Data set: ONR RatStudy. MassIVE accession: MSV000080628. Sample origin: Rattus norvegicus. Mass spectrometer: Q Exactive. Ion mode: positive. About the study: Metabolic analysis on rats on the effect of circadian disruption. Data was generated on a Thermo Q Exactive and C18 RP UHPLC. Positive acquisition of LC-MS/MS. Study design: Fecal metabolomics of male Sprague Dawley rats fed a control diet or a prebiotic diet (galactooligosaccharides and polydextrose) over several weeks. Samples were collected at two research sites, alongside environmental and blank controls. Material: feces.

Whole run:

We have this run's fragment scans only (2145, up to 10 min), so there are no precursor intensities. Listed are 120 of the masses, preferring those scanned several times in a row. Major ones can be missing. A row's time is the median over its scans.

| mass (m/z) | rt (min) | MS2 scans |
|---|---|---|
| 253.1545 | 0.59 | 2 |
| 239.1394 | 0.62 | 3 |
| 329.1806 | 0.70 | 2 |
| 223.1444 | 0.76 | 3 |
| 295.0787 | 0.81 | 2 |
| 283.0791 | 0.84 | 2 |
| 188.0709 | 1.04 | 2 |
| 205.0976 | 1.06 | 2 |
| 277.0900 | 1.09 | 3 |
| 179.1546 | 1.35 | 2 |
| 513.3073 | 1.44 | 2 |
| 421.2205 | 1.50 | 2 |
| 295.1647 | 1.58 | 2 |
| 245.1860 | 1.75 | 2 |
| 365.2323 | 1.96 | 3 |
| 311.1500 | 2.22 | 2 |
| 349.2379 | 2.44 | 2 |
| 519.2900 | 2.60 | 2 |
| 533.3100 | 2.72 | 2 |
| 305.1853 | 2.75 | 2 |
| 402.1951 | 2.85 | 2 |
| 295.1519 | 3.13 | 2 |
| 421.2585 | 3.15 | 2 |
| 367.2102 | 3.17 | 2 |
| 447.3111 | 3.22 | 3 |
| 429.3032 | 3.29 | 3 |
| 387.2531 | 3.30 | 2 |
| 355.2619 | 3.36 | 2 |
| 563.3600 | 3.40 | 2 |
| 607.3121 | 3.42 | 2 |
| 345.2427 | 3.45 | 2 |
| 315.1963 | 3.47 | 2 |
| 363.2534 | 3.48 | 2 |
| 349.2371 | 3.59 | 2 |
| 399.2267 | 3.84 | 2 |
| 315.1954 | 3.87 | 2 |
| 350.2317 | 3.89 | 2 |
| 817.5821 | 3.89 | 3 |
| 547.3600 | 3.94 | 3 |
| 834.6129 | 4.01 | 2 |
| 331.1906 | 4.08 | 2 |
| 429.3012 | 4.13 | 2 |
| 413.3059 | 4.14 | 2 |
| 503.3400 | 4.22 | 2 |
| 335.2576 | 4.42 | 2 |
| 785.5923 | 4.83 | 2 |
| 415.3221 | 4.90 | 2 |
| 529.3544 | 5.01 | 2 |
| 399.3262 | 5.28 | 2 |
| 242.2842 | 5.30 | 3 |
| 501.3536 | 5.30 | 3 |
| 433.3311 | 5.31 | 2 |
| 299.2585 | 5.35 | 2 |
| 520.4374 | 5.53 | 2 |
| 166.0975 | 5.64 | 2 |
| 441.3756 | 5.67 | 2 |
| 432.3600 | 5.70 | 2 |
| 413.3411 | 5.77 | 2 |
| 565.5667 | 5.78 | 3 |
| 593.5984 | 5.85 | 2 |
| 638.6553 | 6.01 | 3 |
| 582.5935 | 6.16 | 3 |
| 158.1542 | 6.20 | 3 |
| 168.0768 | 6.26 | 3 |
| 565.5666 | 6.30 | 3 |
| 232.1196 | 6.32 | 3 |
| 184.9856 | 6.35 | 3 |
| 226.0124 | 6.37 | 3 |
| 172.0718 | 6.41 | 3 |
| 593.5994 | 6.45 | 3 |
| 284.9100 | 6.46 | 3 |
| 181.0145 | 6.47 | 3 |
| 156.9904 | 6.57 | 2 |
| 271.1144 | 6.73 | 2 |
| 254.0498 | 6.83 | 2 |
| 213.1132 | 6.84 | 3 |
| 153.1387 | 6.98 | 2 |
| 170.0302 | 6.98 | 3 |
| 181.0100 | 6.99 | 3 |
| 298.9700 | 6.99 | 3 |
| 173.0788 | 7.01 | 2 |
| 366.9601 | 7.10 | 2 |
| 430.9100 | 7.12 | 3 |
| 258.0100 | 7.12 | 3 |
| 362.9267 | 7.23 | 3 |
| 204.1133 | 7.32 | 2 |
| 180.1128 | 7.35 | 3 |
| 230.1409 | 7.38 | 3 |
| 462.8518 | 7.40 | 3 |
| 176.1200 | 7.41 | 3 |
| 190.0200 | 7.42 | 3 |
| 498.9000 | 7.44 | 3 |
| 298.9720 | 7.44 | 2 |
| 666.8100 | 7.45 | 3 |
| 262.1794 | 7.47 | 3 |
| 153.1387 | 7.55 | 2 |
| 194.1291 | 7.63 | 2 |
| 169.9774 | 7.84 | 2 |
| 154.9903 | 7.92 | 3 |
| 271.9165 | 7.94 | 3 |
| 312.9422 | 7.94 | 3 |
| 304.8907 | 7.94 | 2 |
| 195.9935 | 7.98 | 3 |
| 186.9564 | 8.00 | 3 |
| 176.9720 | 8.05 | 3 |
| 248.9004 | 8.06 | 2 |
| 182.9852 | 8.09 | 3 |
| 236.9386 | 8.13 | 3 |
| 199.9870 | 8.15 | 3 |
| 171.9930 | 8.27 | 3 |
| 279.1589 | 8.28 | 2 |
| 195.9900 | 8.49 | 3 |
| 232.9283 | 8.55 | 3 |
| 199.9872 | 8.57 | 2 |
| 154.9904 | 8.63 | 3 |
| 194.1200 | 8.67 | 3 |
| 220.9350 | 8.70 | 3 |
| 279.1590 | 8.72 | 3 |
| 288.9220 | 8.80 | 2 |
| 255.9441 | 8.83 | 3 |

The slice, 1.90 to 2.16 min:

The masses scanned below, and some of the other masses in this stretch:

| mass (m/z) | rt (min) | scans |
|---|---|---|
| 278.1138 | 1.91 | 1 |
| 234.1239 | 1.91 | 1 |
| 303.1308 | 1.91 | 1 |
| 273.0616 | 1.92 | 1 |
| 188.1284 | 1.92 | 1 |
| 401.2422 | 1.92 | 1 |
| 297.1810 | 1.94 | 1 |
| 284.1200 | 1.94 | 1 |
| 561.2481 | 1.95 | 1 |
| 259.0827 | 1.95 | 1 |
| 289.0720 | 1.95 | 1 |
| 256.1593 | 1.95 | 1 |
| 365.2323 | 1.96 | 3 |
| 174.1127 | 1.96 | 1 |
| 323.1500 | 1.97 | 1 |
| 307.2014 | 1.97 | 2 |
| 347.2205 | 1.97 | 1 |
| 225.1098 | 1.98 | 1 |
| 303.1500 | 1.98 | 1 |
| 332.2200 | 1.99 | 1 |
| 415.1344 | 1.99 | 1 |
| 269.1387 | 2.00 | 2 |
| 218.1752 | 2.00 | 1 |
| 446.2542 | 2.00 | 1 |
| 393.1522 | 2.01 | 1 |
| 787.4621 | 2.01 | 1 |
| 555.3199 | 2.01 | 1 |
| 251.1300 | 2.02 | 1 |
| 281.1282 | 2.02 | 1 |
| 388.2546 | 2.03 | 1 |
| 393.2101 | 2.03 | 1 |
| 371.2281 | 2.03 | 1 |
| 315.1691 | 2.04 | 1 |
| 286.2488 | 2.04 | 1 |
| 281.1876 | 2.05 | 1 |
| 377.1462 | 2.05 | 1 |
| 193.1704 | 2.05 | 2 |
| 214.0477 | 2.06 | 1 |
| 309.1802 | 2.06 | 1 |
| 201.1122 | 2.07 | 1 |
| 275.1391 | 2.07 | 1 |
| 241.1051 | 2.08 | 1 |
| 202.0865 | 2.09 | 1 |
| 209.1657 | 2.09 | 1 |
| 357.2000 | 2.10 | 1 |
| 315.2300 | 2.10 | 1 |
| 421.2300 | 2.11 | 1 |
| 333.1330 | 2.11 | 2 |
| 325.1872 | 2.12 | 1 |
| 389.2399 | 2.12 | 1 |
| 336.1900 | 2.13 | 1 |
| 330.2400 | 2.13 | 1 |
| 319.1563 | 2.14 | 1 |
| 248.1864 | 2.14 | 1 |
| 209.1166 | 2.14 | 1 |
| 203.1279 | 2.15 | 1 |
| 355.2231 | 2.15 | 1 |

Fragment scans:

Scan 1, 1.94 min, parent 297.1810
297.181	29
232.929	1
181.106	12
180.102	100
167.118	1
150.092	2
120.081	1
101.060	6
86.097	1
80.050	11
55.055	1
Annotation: Best ion formula, uncertain: C15H25N2O4+. This scan alone may not settle the call.
Peak assignments: 80.050: C5H6N+ | 101.060: C5H9O2+ | 180.102: C10H14NO2+ | 297.181: C15H25N2O4+ precursor

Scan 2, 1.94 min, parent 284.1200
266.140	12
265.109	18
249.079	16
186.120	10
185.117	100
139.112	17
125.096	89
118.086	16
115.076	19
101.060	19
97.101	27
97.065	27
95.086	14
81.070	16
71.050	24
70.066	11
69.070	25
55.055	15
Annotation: Small ions: 118.086 C5H12NO2+, 81.070 C6H9+, 71.050 C4H7O+, 70.066 C4H8N+, 69.070 C5H9+, 55.055 C4H7+.

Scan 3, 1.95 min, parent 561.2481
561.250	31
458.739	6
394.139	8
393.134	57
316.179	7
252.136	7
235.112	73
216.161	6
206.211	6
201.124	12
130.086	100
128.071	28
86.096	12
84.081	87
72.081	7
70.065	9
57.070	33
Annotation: Small ions: 128.071 C6H10NO2+, 86.096 C5H12N+, 84.081 C5H10N+, 72.081 C4H10N+, 70.065 C4H8N+, 57.070 C4H9+.

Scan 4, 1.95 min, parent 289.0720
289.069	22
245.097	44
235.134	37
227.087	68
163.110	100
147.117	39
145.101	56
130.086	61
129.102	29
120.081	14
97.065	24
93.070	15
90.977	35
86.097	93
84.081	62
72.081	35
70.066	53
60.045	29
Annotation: Small ions: 145.101 C11H13+, 120.081 C8H10N+, 93.070 C7H9+, 86.097 C5H12N+, 84.081 C5H10N+, 72.081 C4H10N+, 70.066 C4H8N+, 60.045 C2H6NO+.

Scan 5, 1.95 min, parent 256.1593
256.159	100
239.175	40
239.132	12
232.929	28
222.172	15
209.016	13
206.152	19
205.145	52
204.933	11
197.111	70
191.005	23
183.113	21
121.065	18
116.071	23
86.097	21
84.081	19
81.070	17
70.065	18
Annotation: Mass differences fit NH3 to 239.132, H2S to 222.172. Small ions: 86.097 C5H12N+, 84.081 C5H10N+, 81.070 C6H9+, 70.065 C4H8N+.

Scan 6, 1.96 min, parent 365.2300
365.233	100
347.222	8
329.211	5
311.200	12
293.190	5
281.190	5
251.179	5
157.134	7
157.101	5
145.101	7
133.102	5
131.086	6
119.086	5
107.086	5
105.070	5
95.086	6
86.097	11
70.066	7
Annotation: Mass differences fit 3 H2O to 311.200. Small ions: 157.101 C12H13+, 145.101 C11H13+, 133.102 C10H13+, 131.086 C10H11+, 119.086 C9H11+, 107.086 C8H11+, 105.070 C8H9+, 95.086 C7H11+, 86.097 C5H12N+, 70.066 C4H8N+.

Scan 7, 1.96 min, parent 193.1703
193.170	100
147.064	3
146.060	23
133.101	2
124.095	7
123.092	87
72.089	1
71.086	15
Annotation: Composition C12H21N2+; not identified further.
Peak assignments: 71.086: C5H11+ | 123.092: C7H11N2+ loss of C5H10 | 193.170: C12H21N2+ precursor

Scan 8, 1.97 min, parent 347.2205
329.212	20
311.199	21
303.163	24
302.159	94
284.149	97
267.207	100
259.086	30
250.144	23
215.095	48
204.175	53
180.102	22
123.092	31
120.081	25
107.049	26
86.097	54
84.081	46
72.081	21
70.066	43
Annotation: Mass differences fit 2 H2O to 311.199. Small ions: 123.092 C7H11N2+, 120.081 C8H10N+, 86.097 C5H12N+, 84.081 C5H10N+, 72.081 C4H10N+, 70.066 C4H8N+.

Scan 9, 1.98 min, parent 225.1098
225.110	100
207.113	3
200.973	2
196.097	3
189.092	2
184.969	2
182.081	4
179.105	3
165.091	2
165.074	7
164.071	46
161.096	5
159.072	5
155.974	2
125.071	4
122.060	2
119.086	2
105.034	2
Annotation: Composition C10H18NaO4+; not identified further. Another ion of the same compound would help confirm this.

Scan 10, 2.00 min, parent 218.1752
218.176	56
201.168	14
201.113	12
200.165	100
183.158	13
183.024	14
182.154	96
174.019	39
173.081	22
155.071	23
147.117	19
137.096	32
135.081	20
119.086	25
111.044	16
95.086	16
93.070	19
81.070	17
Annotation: Likely formula C11H23NO3 ([M+H]+, ion C11H24NO3+).
Peak assignments: 81.070: C6H9+ | 93.070: C7H9+ | 95.086: C7H11+ | 111.044: C6H7O2+ | 119.086: C9H11+ | 137.096: C9H13O+ | 147.117: C11H15+ | 182.154: C11H20NO+ loss of 2 H2O | 200.165: C11H22NO2+ loss of H2O | 218.176: C11H24NO3+ precursor
Structure candidates for C11H23NO3 [M+H]+, most likely first: 11-amino-10-hydroxyundecanoic acid, NCC(O)CCCCCCCCC(=O)O, p=14% | 11-amino-6-hydroxyundecanoic acid, NCCCCCC(O)CCCCC(=O)O, p=7% | something else, p=79%

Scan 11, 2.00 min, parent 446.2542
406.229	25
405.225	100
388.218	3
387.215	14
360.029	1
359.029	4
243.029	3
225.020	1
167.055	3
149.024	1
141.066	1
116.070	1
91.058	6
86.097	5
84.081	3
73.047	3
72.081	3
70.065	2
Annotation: Candidate ion formulas, none certain: C25H36NO6+, score 0.27.

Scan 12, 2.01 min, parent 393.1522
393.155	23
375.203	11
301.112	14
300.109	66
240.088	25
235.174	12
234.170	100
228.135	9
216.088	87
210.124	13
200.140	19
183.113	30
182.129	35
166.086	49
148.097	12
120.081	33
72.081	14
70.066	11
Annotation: Best ion formula, uncertain: C16H21N6O6+. This scan alone may not settle the call.
Peak assignments: 70.066: C4H8N+ | 72.081: C4H10N+ | 120.081: C8H10N+ | 148.097: C6H14NO3+ | 166.086: C9H12NO2+ | 182.129: C9H16N3O+ | 183.113: C9H15N2O2+ | 210.124: C10H16N3O2+ | 216.088: C10H10N5O+ | 228.135: C10H18N3O3+ | 300.109: C14H14N5O3+ loss of C2H7NO3 | 393.155: C16H21N6O6+ precursor

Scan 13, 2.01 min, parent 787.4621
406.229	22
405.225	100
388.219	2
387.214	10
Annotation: Best ion formula, uncertain: C42H68NaO12+.

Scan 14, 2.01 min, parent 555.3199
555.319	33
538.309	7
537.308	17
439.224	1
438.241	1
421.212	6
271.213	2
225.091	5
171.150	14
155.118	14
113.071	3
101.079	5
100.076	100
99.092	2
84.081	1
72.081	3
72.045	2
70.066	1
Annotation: Best ion formula, uncertain: C30H43N4O6+. This scan alone may not settle the call.
Peak assignments: 100.076: C5H10NO+ | 155.118: C8H15N2O+ | 171.150: C9H19N2O+ | 225.091: C15H13O2+ | 421.212: C25H29N2O4+ | 537.308: C30H41N4O5+ loss of H2O | 555.319: C30H43N4O6+ precursor

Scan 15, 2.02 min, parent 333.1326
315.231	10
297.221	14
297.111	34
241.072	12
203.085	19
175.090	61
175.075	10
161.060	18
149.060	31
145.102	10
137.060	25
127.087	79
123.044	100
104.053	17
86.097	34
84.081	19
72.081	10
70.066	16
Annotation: Mass differences fit 2 H2O to 297.111. Small ions: 145.102 C11H13+, 86.097 C5H12N+, 84.081 C5H10N+, 72.081 C4H10N+, 70.066 C4H8N+.

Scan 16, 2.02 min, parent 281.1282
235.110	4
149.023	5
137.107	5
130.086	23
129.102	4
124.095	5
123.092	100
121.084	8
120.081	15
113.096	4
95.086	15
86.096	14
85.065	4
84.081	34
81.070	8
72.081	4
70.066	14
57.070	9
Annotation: Best ion formula, uncertain: C17H17N2O2+.
Peak assignments: 57.070: C4H9+ | 70.066: C4H8N+ | 72.081: C4H10N+ | 81.070: C6H9+ | 84.081: C5H10N+ | 95.086: C7H11+ | 120.081: C8H10N+ | 123.092: C7H11N2+

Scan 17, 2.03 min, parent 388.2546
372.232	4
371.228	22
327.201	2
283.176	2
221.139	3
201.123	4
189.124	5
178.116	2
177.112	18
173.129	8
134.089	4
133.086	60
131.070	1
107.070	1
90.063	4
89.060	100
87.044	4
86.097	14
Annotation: [M+NH4]+ of C16H34O9, probably Octaethylene glycol, OCCOCCOCCOCCOCCOCCOCCOCCO. Class: Organooxygen compounds.
Peak assignments: 89.060: C4H9O2+ | 133.086: C6H13O3+ | 177.112: C8H17O4+ | 371.228: C16H35O9+ loss of NH3
Structure candidates for C16H34O9 [M+NH4]+, most likely first: Octaethylene glycol, OCCOCCOCCOCCOCCOCCOCCOCCO, p=89% | something else, p=11%

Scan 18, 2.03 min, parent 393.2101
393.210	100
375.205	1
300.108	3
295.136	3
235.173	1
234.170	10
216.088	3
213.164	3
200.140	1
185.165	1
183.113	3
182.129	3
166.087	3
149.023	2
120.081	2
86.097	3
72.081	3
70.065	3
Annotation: Comes out with scan 17, and together they fit one molecule, C16H34O9, as [M+NH4]+ there and [M+Na]+ here. Going by this scan only: Small ions: 120.081 C8H10N+, 86.097 C5H12N+, 72.081 C4H10N+, 70.065 C4H8N+.

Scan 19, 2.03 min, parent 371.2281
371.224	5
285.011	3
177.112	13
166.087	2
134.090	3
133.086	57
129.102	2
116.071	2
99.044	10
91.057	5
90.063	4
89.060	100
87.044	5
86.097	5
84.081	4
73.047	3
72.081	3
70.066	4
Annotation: Elutes with scan 17, and the two masses fit one molecule, C16H34O9, as [M+NH4]+ there and [M+H]+ here. [M+H]+ of C16H34O9, probably Octaethylene glycol, OCCOCCOCCOCCOCCOCCOCCOCCO. Class: Organooxygen compounds.
Peak assignments: 87.044: C4H7O2+ | 89.060: C4H9O2+ | 99.044: C5H7O2+ | 133.086: C6H13O3+ | 177.112: C8H17O4+ | 371.224: C16H35O9+ precursor
Structure candidates for C16H34O9 [M+H]+, most likely first: Octaethylene glycol, OCCOCCOCCOCCOCCOCCOCCOCCO, p=90% | something else, p=10%

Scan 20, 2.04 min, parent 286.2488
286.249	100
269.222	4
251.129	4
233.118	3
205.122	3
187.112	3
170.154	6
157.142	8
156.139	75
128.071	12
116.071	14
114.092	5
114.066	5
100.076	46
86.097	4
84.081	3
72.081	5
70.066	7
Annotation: Likely formula C15H31N3O2 ([M+H]+, ion C15H32N3O2+).
Peak assignments: 70.066: C4H8N+ | 72.081: C4H10N+ | 84.081: C5H10N+ | 86.097: C5H12N+ | 100.076: C5H10NO+ | 114.066: C4H8N3O+ | 114.092: C6H12NO+ | 116.071: C5H10NO2+ | 128.071: C6H10NO2+ | 156.139: C9H18NO+ | 170.154: C10H20NO+ | 269.222: C15H29N2O2+ loss of NH3 | 286.249: C15H32N3O2+ precursor

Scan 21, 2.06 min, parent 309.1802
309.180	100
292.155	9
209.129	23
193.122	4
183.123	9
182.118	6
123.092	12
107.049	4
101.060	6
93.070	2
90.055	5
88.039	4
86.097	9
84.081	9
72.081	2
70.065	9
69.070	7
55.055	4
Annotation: Best ion formula, uncertain: C16H25N2O4+. This scan alone may not settle the call.
Peak assignments: 55.055: C4H7+ | 69.070: C5H9+ | 70.065: C4H8N+ | 72.081: C4H10N+ | 84.081: C5H10N+ | 86.097: C5H12N+ | 88.039: C3H6NO2+ | 90.055: C3H8NO2+ | 93.070: C7H9+ | 101.060: C5H9O2+ | 107.049: C7H7O+ | 123.092: C7H11N2+ | 182.118: C10H16NO2+ | 193.122: C12H17O2+ | 209.129: C11H17N2O2+ | 292.155: C16H22NO4+ loss of NH3 | 309.180: C16H25N2O4+ precursor

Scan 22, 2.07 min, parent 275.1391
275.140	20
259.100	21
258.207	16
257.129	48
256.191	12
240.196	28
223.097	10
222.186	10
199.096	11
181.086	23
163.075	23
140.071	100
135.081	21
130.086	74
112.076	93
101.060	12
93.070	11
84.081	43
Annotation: Ion C15H19N2O3+; neutral C15H18N2O3, RDBE 8; structure open.
Peak assignments: 84.081: C5H10N+ | 93.070: C7H9+ | 101.060: C5H9O2+ | 112.076: C6H10NO+ | 130.086: C6H12NO2+ | 135.081: C9H11O+ | 140.071: C7H10NO2+ | 163.075: C10H11O2+ | 181.086: C10H13O3+ loss of C5H6N2 | 257.129: C15H17N2O2+ loss of H2O | 275.140: C15H19N2O3+ precursor

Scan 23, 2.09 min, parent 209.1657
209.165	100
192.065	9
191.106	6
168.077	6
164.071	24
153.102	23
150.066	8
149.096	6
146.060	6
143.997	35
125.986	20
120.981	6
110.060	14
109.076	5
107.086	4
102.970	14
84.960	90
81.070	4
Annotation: Best ion formula, uncertain: C12H21N2O+. This spectrum alone may not be enough to confirm it. Much of the strong signal is not assigned to this ion.

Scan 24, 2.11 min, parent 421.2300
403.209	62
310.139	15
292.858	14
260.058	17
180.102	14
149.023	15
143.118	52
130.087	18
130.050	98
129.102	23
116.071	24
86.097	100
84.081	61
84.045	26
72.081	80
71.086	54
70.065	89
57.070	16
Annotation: Small ions: 130.050 C5H8NO3+, 116.071 C5H10NO2+, 86.097 C5H12N+, 84.081 C5H10N+, 84.045 C4H6NO+, 72.081 C4H10N+, 71.086 C5H11+, 70.065 C4H8N+, 57.070 C4H9+.

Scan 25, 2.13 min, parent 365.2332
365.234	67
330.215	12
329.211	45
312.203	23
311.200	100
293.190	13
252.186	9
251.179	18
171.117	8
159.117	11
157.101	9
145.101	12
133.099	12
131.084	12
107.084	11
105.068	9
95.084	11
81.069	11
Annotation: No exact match. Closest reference: 3alpha,6beta,7beta,12alpha-Tetrahydroxy-5beta-cholan-24-oic Acid, CC(CCC(=O)O)C1CCC2C3C(O)C(O)C4CC(O)CCC4(C)C3CC(O)C12C ([M+H-H2O]+ 407.2792), shifted by -42.0470 (-C3H6). (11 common, 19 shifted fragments) Ion formula C21H33O5+. The formula is firmer than the structure.
Peak assignments: 145.101: C11H13+ | 157.101: C12H13+ | 159.117: C12H15+ | 171.117: C13H15+ | 293.190: C21H25O+ | 311.200: C21H27O2+ loss of 3 H2O | 329.211: C21H29O3+ loss of 2 H2O | 365.234: C21H33O5+ precursor

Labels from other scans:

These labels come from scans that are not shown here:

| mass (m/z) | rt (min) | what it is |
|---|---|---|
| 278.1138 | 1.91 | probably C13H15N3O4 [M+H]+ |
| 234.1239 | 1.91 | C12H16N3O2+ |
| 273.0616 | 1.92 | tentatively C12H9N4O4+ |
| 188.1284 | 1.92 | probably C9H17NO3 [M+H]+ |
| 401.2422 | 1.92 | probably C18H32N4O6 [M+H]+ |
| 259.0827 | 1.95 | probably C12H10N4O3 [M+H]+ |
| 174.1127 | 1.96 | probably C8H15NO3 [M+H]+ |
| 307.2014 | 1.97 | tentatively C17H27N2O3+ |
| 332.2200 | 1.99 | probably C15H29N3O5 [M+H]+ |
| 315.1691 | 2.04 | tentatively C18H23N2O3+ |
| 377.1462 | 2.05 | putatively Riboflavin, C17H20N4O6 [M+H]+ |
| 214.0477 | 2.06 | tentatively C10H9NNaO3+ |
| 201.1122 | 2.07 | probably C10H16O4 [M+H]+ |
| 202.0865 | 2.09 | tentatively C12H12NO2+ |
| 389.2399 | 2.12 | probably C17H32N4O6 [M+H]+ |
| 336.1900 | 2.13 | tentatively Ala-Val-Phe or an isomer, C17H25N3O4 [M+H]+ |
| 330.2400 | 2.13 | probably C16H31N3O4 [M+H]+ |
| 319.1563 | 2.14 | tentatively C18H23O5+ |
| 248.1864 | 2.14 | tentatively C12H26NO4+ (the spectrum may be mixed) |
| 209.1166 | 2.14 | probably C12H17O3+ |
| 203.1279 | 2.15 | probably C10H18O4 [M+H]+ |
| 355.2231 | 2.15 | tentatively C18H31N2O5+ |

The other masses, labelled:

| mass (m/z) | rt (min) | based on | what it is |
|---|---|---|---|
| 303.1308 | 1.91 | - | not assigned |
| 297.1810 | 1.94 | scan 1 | tentatively C15H25N2O4+ |
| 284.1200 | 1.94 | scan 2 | not assigned |
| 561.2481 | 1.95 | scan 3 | not assigned |
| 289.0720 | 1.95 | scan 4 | not assigned |
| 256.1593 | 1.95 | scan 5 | not assigned |
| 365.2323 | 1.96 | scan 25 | C21H33O5+ |
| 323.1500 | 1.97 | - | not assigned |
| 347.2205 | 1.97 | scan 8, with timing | probably [2M+H]+ of the molecule that gives 174.1127 (C8H15NO3) |
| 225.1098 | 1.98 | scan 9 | probably C10H18NaO4+ |
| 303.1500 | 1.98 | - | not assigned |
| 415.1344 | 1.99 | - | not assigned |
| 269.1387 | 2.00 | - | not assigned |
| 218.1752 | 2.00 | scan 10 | probably C11H23NO3 [M+H]+ |
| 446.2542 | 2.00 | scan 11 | not assigned |
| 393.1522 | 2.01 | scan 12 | tentatively C16H21N6O6+ |
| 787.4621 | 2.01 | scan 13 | tentatively C42H68NaO12+ |
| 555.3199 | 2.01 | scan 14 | tentatively C30H43N4O6+ |
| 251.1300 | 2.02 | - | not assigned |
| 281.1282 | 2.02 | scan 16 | tentatively C17H17N2O2+ |
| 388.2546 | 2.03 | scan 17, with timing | probably [M+NH4]+ of the molecule that gives 371.2281 (likely Octaethylene glycol), usually a lab contaminant |
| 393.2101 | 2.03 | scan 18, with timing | probably [M+Na]+ of the molecule that gives 371.2281 (likely Octaethylene glycol), usually a lab contaminant |
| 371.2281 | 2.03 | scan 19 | likely Octaethylene glycol, C16H34O9 [M+H]+, usually a lab contaminant |
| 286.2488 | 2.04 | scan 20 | probably C15H31N3O2 [M+H]+ |
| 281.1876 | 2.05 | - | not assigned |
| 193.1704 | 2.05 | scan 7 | C12H21N2+ |
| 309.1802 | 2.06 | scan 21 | tentatively C16H25N2O4+ |
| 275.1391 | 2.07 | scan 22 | C15H19N2O3+ |
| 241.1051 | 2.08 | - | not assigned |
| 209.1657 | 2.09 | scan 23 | tentatively C12H21N2O+ (the spectrum may be mixed) |
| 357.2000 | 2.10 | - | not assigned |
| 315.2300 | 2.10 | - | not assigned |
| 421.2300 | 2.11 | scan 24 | not assigned |
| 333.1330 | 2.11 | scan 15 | not assigned |
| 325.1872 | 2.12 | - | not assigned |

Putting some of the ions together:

- At 1.96 min, 2 masses probably come from one molecule, C8H15NO3: 174.1127 [M+H]+ and 347.2205 [2M+H]+.
- At 2.03 min, 3 masses probably come from one molecule, likely Octaethylene glycol (C16H34O9), usually a lab contaminant: 371.2281 [M+H]+, 393.2101 [M+Na]+ and 388.2546 [M+NH4]+.